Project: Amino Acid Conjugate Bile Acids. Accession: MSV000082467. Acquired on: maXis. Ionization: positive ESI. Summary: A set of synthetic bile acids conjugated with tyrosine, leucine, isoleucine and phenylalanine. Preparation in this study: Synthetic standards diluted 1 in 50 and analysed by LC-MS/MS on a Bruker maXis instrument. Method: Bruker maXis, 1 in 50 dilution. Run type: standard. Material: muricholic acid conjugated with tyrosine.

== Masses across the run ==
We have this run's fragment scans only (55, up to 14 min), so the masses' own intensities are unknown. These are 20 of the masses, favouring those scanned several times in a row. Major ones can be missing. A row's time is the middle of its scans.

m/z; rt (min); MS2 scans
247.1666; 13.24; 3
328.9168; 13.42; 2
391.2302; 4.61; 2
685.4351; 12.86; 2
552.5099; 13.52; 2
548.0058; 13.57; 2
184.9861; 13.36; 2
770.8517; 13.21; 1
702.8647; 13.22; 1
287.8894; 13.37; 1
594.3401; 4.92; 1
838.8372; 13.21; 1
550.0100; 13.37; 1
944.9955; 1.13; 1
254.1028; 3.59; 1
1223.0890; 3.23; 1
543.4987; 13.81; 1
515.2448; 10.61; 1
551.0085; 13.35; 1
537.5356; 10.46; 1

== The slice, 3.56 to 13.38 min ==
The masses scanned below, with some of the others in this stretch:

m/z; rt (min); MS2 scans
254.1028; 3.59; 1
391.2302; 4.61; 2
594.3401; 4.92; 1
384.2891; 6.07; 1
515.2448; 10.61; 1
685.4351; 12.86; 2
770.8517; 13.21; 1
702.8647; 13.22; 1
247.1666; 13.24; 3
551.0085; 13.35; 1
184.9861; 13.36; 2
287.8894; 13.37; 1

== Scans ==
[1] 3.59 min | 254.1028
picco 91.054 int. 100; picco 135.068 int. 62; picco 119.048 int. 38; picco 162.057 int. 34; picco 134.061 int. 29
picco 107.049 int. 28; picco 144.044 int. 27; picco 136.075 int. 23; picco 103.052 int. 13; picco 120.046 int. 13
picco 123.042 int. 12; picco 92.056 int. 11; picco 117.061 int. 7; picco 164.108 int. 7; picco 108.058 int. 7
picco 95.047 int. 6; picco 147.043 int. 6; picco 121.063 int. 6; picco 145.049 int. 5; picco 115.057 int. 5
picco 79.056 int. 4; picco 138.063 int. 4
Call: Likely formula C12H15NO5 ([M+H]+, ion C12H16NO5+). Estimated probability 0.79.
Structure candidates for C12H15NO5 [M+H]+, most likely first:
COCC(=O)NC(Cc1ccc(O)cc1)C(=O)O 0.09
COC(=O)NC(Cc1ccc(O)cc1)C(=O)OC (in silico) 0.05
N-Lactoyl-tyrosine (N-Lac-Tyr), CC(O)C(=O)NC(Cc1ccc(O)cc1)C(=O)O 0.04
1-carboxyethyltyrosine, CC(NC(Cc1ccc(O)cc1)C(=O)O)C(=O)O 0.03
none of these 0.79
Assigned peaks:
164.108 C10H14NO+ (C2H2O4 lost)
144.044 C9H6NO+
136.075 C8H10NO+ (C4H6O4 lost)
135.068 C8H9NO+•
134.061 C8H8NO+ (C4H8O4 lost)
120.046 C7H6NO+ (C5H10O4 lost)
107.049 C7H7O+ (C5H9NO4 lost)
91.054 C7H7+ (C5H9NO5 lost)

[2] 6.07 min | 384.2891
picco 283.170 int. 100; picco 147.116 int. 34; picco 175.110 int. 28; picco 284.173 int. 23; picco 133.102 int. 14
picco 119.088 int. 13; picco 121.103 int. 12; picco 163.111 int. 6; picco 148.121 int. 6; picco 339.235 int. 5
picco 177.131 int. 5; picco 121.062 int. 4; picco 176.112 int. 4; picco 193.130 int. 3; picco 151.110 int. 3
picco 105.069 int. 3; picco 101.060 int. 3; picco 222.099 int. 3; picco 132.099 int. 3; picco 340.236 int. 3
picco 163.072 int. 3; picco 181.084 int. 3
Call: Best ion formula, uncertain: C25H38NO2+. Estimated probability 0.51.
Assigned peaks:
283.170 C19H23O2+ (C6H15N lost)
147.116 C11H15+
133.102 C10H13+

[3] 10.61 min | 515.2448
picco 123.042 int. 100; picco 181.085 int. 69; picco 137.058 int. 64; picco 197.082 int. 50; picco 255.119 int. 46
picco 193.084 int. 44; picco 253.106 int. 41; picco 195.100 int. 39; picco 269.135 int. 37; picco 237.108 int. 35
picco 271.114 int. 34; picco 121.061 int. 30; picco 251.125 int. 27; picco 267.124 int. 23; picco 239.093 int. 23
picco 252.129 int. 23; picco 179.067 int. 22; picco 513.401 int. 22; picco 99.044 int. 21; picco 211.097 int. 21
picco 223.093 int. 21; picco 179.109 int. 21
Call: Best ion formula, uncertain: C21H35N6O9+. This spectrum alone may not be enough to confirm it. Estimated probability 0.52.
Assigned peaks:
253.106 C9H13N6O3+
237.108 C8H17N2O6+
195.100 C7H11N6O+
193.084 C7H9N6O+
181.085 C6H9N6O+
121.061 C3H9N2O3+
99.044 C5H7O2+

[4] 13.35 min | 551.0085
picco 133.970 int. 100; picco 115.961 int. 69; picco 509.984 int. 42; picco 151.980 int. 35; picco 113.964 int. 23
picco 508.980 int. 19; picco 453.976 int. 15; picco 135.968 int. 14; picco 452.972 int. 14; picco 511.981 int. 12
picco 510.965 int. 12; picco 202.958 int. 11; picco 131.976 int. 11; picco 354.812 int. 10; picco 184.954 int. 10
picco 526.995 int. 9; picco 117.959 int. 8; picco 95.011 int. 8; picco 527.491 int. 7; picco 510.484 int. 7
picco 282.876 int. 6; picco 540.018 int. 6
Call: Likely inorganic or metal-containing ion. Estimated probability 0.65.

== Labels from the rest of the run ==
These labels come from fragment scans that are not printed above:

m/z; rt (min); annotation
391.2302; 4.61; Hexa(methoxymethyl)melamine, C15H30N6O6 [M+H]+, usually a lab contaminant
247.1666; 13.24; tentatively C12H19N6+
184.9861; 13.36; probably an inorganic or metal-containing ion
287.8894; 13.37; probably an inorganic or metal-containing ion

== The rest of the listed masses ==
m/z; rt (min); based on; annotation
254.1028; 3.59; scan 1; probably C12H15NO5 [M+H]+
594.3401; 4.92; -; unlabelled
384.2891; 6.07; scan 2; tentatively C25H38NO2+
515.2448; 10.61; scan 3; tentatively C21H35N6O9+
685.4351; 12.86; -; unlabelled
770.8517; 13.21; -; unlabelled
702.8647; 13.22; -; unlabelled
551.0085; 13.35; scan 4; probably an inorganic or metal-containing ion